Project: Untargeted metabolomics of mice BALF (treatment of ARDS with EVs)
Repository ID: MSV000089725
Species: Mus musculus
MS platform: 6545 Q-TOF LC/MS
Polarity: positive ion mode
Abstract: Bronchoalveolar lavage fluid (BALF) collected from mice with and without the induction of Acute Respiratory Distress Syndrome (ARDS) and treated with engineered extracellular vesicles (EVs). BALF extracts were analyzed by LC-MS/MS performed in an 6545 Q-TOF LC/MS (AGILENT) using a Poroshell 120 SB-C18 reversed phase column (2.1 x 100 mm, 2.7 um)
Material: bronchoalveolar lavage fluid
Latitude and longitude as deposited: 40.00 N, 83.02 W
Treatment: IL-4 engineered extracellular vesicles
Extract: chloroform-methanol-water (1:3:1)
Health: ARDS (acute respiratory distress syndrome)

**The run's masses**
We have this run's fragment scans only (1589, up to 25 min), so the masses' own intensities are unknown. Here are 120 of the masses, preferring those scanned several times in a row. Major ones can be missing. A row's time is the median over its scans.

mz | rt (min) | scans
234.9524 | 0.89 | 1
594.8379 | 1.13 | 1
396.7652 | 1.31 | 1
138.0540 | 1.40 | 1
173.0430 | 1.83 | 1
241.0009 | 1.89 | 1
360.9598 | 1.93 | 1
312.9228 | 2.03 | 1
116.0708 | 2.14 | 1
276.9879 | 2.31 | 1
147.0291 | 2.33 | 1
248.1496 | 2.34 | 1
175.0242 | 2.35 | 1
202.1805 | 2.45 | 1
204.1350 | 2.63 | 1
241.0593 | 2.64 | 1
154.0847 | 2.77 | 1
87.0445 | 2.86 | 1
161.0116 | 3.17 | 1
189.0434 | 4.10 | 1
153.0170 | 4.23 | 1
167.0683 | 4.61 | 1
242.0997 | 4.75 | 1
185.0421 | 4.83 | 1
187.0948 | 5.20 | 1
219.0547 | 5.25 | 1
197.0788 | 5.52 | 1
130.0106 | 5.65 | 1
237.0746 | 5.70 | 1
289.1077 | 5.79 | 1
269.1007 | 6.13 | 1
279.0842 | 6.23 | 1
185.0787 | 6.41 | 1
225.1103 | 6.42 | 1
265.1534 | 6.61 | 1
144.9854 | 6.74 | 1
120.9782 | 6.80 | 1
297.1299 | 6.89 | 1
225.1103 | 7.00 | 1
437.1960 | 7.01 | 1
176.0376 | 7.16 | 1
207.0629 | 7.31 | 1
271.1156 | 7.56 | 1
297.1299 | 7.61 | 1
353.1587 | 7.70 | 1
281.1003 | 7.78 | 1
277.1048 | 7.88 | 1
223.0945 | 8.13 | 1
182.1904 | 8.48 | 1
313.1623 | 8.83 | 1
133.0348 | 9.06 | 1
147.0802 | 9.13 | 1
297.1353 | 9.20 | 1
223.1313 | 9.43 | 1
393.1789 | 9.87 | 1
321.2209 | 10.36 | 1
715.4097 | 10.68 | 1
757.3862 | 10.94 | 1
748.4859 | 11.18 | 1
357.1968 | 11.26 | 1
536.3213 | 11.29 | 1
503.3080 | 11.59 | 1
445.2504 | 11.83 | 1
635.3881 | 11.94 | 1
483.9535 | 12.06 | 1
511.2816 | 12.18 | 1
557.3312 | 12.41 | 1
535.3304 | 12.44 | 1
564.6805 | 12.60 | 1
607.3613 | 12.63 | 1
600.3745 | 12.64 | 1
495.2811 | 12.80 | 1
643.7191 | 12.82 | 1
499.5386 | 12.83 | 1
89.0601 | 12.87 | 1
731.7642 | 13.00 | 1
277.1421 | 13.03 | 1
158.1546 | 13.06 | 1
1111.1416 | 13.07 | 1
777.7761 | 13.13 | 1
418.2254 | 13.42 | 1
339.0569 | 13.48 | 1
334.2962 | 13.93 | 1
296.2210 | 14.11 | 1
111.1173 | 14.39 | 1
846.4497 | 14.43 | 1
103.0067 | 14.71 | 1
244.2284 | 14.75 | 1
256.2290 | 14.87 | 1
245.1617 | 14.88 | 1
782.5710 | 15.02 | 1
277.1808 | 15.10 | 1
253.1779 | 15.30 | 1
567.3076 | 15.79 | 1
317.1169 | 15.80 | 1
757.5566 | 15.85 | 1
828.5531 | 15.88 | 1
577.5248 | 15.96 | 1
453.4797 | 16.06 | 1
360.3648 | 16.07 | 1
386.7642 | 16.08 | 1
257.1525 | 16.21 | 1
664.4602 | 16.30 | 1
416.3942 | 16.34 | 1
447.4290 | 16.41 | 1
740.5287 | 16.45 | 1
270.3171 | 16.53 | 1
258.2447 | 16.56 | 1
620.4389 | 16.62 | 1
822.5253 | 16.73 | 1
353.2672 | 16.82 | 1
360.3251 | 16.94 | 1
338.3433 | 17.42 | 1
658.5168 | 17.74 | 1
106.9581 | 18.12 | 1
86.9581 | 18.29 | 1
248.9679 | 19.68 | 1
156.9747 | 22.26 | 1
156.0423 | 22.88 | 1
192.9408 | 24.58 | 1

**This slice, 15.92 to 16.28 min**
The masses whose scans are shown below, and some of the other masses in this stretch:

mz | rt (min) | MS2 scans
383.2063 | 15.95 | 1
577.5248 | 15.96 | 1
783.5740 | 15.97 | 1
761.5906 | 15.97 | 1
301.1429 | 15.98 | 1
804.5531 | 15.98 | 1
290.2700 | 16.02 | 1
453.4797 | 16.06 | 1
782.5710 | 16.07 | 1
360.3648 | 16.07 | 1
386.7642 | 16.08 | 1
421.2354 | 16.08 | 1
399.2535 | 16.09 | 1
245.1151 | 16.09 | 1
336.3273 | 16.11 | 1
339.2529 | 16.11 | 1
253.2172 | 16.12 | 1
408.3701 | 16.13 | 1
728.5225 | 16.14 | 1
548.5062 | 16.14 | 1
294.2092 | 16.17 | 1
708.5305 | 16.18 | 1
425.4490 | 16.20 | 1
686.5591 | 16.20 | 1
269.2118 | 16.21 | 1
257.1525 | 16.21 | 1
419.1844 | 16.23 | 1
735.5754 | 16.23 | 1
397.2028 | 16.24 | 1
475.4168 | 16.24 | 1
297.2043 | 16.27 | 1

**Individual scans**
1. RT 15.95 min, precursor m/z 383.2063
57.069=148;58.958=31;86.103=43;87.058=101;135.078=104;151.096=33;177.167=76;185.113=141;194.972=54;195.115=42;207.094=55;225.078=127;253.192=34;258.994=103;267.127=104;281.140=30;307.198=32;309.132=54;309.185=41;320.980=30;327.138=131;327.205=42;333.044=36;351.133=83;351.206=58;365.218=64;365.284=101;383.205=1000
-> Tentative composition C18H32NaO7+. This scan alone may not settle the call.

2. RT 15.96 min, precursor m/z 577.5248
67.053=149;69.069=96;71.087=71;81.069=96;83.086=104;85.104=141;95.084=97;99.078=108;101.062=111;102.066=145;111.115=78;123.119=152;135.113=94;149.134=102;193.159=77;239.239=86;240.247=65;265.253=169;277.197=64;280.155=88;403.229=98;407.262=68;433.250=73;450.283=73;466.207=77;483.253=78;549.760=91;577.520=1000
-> Tentative composition C37H69O4+. This scan alone may not settle the call.

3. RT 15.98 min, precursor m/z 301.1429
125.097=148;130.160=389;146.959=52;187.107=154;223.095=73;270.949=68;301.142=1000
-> Tentative composition C16H22NaO4+. This scan alone may not settle the call.

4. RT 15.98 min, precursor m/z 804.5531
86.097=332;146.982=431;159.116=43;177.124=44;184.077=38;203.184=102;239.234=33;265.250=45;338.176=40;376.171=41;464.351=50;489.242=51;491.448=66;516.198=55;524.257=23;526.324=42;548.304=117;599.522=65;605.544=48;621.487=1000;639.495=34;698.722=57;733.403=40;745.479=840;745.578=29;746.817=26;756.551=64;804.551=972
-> Ion C44H80NNaO8P+, likely [M+Na]+ of C44H80NO8P; structure open. Class: Glycerophospholipids.
Peak assignments: 86.097: C5H12N+; 146.982: C2H5NaO4P+; 265.250: C16H34NaO+; 489.242: C25H39NaO6P+; 745.479: C41H71NaO8P+ (C3H9N lost); 804.551: C44H80NNaO8P+ (precursor)

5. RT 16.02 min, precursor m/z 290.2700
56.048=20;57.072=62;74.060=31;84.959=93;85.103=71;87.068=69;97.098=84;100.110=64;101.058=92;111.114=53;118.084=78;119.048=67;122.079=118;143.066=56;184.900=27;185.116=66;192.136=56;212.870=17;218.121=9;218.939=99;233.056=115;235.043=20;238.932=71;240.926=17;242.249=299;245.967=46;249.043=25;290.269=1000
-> Tentative composition C16H36NO3+.

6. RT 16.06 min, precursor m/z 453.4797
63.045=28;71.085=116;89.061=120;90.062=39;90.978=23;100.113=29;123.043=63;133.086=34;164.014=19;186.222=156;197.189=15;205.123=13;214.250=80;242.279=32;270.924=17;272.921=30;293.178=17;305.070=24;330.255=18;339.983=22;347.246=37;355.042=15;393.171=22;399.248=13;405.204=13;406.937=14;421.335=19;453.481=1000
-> Tentative composition C29H61N2O+.

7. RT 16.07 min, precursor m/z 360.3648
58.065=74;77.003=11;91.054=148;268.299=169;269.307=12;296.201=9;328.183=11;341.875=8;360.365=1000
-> Tentative composition C25H46N+. Class: Benzene and substituted derivatives. This scan alone may not settle the call.
Peak assignments: 58.065: C3H8N+; 91.054: C7H7+; 360.365: C25H46N+ (precursor)

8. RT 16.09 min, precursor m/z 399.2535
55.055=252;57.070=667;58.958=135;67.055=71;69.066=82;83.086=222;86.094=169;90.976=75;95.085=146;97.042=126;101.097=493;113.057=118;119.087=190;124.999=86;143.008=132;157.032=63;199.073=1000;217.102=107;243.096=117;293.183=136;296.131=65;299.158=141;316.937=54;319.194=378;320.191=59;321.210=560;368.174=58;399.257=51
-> Likely Tri(butoxyethyl)phosphate, CCCCOCCOP(=O)(OCCOCCCC)OCCOCCCC (C18H39O7P, [M+H]+).
Ranked candidates for C18H39O7P [M+H]+: Tri(butoxyethyl)phosphate, CCCCOCCOP(=O)(OCCOCCCC)OCCOCCCC (0.76); other (0.24)
Peak assignments: 55.055: C4H7+; 57.070: C4H9+ (piece *CCCC); 67.055: C5H7+; 83.086: C6H11+; 95.085: C7H11+; 101.097: C6H13O+ (piece *CCOCCCC); 119.087: C9H11+; 199.073: C6H16O5P+

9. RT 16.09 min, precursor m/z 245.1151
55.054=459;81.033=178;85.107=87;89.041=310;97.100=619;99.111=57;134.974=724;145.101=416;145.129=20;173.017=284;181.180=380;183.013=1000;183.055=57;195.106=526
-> Unknown.

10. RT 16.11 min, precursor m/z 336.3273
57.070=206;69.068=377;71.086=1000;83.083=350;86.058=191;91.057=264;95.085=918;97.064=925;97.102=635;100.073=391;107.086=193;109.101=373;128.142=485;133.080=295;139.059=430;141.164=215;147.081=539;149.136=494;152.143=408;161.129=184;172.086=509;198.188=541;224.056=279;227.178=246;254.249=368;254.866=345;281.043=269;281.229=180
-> Tentative composition C22H42NO+.

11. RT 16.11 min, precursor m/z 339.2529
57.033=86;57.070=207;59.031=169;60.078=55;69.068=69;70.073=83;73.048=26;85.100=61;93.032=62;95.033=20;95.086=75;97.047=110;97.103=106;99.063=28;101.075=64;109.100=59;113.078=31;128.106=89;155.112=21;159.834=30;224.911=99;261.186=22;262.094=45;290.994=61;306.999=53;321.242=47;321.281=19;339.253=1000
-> Tentative composition C20H35O4+.

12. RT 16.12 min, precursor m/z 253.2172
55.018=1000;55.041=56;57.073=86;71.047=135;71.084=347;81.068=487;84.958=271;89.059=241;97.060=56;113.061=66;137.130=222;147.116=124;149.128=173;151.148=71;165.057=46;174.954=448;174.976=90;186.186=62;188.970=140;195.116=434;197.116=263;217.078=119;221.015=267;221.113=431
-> Ion C16H29O2+, likely [M+H]+ of C16H28O2; structure open. Some main peaks are unassigned, so the spectrum may be mixed.

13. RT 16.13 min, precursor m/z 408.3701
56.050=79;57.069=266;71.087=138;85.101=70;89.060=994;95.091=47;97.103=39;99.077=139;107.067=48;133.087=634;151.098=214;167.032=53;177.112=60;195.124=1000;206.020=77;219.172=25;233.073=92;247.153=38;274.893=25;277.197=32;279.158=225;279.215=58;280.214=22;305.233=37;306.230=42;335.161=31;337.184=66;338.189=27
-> Tentatively 2-[2-[2-(2-tetradecoxyethoxy)ethoxy]ethoxy]ethanol, CCCCCCCCCCCCCCOCCOCCOCCOCCO or a related isomer (C22H46O5, [M+NH4]+). Class: Organooxygen compounds.
Peak assignments: 57.069: C4H9+; 71.087: C5H11+; 85.101: C6H13+; 195.124: C8H19O5+; 279.215: C14H31O5+ (C8H19N lost)

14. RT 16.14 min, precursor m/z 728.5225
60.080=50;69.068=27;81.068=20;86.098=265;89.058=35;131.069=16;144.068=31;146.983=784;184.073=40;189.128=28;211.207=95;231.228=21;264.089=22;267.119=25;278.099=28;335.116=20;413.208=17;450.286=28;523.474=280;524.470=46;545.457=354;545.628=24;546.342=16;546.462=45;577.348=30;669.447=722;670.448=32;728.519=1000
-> Ion C38H76NNaO8P+, likely [M+Na]+ of C38H76NO8P; structure open. Class: Glycerophospholipids.
Peak assignments: 60.080: C3H10N+; 86.098: C5H12N+; 146.983: C2H5NaO4P+; 211.207: C14H27O+; 669.447: C35H67NaO8P+ (C3H9N lost); 728.519: C38H76NNaO8P+ (precursor)

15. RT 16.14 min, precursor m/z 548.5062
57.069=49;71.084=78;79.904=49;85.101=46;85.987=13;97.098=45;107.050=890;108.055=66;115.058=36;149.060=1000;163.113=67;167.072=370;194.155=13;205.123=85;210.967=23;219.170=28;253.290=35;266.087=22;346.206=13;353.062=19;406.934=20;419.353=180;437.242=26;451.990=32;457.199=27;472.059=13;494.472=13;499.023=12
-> Tentatively Irganox 1076, CCCCCCCCCCCCCCCCCCOC(=O)CCc1cc(C(C)(C)C)c(O)c(C(C)(C)C)c1 or a related isomer (C35H62O3, [M+NH4]+). Class: Fatty Acyls.
Peak assignments: 57.069: C4H9+; 85.101: C6H13+; 107.050: C7H7O+; 149.060: C9H9O2+; 163.113: C11H15O+; 167.072: C9H11O3+; 205.123: C13H17O2+; 419.353: C27H47O3+ (C8H19N lost)

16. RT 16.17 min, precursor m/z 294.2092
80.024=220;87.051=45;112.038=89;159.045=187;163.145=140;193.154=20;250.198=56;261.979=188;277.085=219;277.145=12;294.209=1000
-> Tentative composition C17H28NO3+. This scan alone may not settle the call.

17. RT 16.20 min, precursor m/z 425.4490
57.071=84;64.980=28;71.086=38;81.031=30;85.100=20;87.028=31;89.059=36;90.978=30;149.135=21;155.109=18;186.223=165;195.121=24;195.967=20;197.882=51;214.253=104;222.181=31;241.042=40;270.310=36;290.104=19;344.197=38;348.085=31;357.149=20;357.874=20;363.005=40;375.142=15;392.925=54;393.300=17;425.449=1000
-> Tentative composition C27H57N2O+.

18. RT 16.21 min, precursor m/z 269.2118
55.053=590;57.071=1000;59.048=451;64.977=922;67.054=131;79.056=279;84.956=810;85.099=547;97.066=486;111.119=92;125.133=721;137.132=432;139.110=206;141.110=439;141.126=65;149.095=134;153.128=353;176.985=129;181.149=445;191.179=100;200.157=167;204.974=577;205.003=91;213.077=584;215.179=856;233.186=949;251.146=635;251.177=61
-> Neutral losses: 3 H2O to 215.179.

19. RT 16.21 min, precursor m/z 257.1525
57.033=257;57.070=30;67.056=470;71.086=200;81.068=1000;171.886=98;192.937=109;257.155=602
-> Unassigned.

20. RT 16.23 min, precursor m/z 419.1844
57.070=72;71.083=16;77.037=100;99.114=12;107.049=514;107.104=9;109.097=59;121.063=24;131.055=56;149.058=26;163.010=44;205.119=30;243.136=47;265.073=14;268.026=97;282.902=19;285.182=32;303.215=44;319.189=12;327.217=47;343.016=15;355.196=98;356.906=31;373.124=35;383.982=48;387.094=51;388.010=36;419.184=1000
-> Tentative composition C24H28NaO5+. Another ion of the same compound would help confirm this.
Peak assignments: 57.070: C4H9+; 107.049: C7H7O+; 121.063: C6H10NaO+; 149.058: C7H10NaO2+; 205.119: C11H18NaO2+; 243.136: C14H20NaO2+ (C10H8O3 lost); 419.184: C24H28NaO5+ (precursor)

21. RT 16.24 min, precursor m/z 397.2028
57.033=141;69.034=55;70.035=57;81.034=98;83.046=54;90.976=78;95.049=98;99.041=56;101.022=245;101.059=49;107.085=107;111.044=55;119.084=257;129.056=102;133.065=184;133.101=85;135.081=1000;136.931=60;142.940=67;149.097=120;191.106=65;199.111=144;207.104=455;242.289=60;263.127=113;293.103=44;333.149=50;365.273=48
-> Tentative composition C24H29O5+.
Ranked candidates for C24H30O6 [M+H-H2O]+: Dimethyldibenzylidene sorbitol, Cc1ccc(C2OC3COC(c4ccc(C)c(C)c4)OC3C(C(O)CO)O2)cc1C (0.10); Cc1cc(C)cc(C2OC3COC(c4cc(C)cc(C)c4)OC3C(C(O)CO)O2)c1 (0.03); other (0.87)
Peak assignments: 57.033: C3H5O+; 69.034: C4H5O+; 81.034: C5H5O+; 95.049: C6H7O+; 101.059: C5H9O2+; 107.085: C8H11+; 111.044: C6H7O2+; 129.056: C6H9O3+; 133.065: C9H9O+; 133.101: C10H13+; 135.081: C9H11O+; 149.097: C10H13O+; 191.106: C12H15O2+; 199.111: C14H15O+ (C10H14O4 lost); 263.127: C15H19O4+ (C9H10O lost); 333.149: C22H21O3+

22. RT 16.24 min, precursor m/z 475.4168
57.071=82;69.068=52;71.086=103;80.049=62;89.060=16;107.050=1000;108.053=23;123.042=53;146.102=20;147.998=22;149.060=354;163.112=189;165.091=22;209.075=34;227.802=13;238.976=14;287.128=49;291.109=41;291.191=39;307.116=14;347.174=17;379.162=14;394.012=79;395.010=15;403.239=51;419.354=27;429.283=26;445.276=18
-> Tentatively octadecyl 3-(3-tert-butyl-4-hydroxyphenyl)propanoate, CCCCCCCCCCCCCCCCCCOC(=O)CCc1ccc(O)c(C(C)(C)C)c1 or a related isomer (C31H54O3, [M+H]+). Class: Fatty Acyls.
Ranked candidates for C31H54O3 [M+H]+: octadecyl 3-(3-tert-butyl-4-hydroxyphenyl)propanoate, CCCCCCCCCCCCCCCCCCOC(=O)CCc1ccc(O)c(C(C)(C)C)c1 (0.32); octadecyl 3-(3-butyl-4-hydroxyphenyl)propanoate, CCCCCCCCCCCCCCCCCCOC(=O)CCc1ccc(O)c(CCCC)c1 (0.05); octadecyl 3-(2-tert-butyl-4-hydroxyphenyl)propanoate, CCCCCCCCCCCCCCCCCCOC(=O)CCc1ccc(O)cc1C(C)(C)C (0.03); other (0.60)
Peak assignments: 57.071: C4H9+; 71.086: C5H11+; 107.050: C7H7O+; 149.060: C9H9O2+; 163.112: C11H15O+

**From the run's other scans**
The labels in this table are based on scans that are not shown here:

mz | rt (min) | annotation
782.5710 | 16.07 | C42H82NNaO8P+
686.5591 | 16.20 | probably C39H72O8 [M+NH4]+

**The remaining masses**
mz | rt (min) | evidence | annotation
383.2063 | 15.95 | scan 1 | tentatively C18H32NaO7+
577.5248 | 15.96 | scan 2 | tentatively C37H69O4+
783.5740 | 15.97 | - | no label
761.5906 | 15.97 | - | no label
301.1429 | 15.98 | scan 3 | tentatively C16H22NaO4+
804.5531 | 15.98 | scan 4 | probably C44H80NO8P [M+Na]+
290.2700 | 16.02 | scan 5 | tentatively C16H36NO3+
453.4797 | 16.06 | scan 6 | tentatively C29H61N2O+
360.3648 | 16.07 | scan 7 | tentatively C25H46N+
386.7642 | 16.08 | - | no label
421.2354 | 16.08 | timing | probably [M+Na]+ of the molecule that gives 399.2535 (likely Tri(butoxyethyl)phosphate), usually a lab contaminant
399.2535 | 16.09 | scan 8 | likely Tri(butoxyethyl)phosphate, C18H39O7P [M+H]+, usually a lab contaminant
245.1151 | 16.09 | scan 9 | no label
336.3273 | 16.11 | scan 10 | tentatively C22H42NO+
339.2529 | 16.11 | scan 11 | tentatively C20H35O4+
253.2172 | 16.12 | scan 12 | probably C16H28O2 [M+H]+ (the spectrum may be mixed)
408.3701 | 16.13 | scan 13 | tentatively 2-[2-[2-(2-tetradecoxyethoxy)ethoxy]ethoxy]ethanol or an isomer, C22H46O5 [M+NH4]+, usually a lab contaminant
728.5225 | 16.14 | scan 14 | probably C38H76NO8P [M+Na]+
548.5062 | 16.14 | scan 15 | tentatively Irganox 1076 or an isomer, C35H62O3 [M+NH4]+, usually a lab contaminant
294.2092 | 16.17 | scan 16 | tentatively C17H28NO3+
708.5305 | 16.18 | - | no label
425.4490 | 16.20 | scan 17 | tentatively C27H57N2O+
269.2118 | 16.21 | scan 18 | no label
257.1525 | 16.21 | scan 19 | no label
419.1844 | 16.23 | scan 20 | tentatively C24H28NaO5+
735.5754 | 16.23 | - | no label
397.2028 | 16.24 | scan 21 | tentatively C24H29O5+
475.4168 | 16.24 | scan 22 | tentatively octadecyl 3-(3-tert-butyl-4-hydroxyphenyl)propanoate or an isomer, C31H54O3 [M+H]+, usually a lab contaminant
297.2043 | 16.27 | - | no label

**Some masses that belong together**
- At 16.09 min, 2 masses probably come from one molecule, likely Tri(butoxyethyl)phosphate (C18H39O7P), usually a lab contaminant: 399.2535 [M+H]+ and 421.2354 [M+Na]+.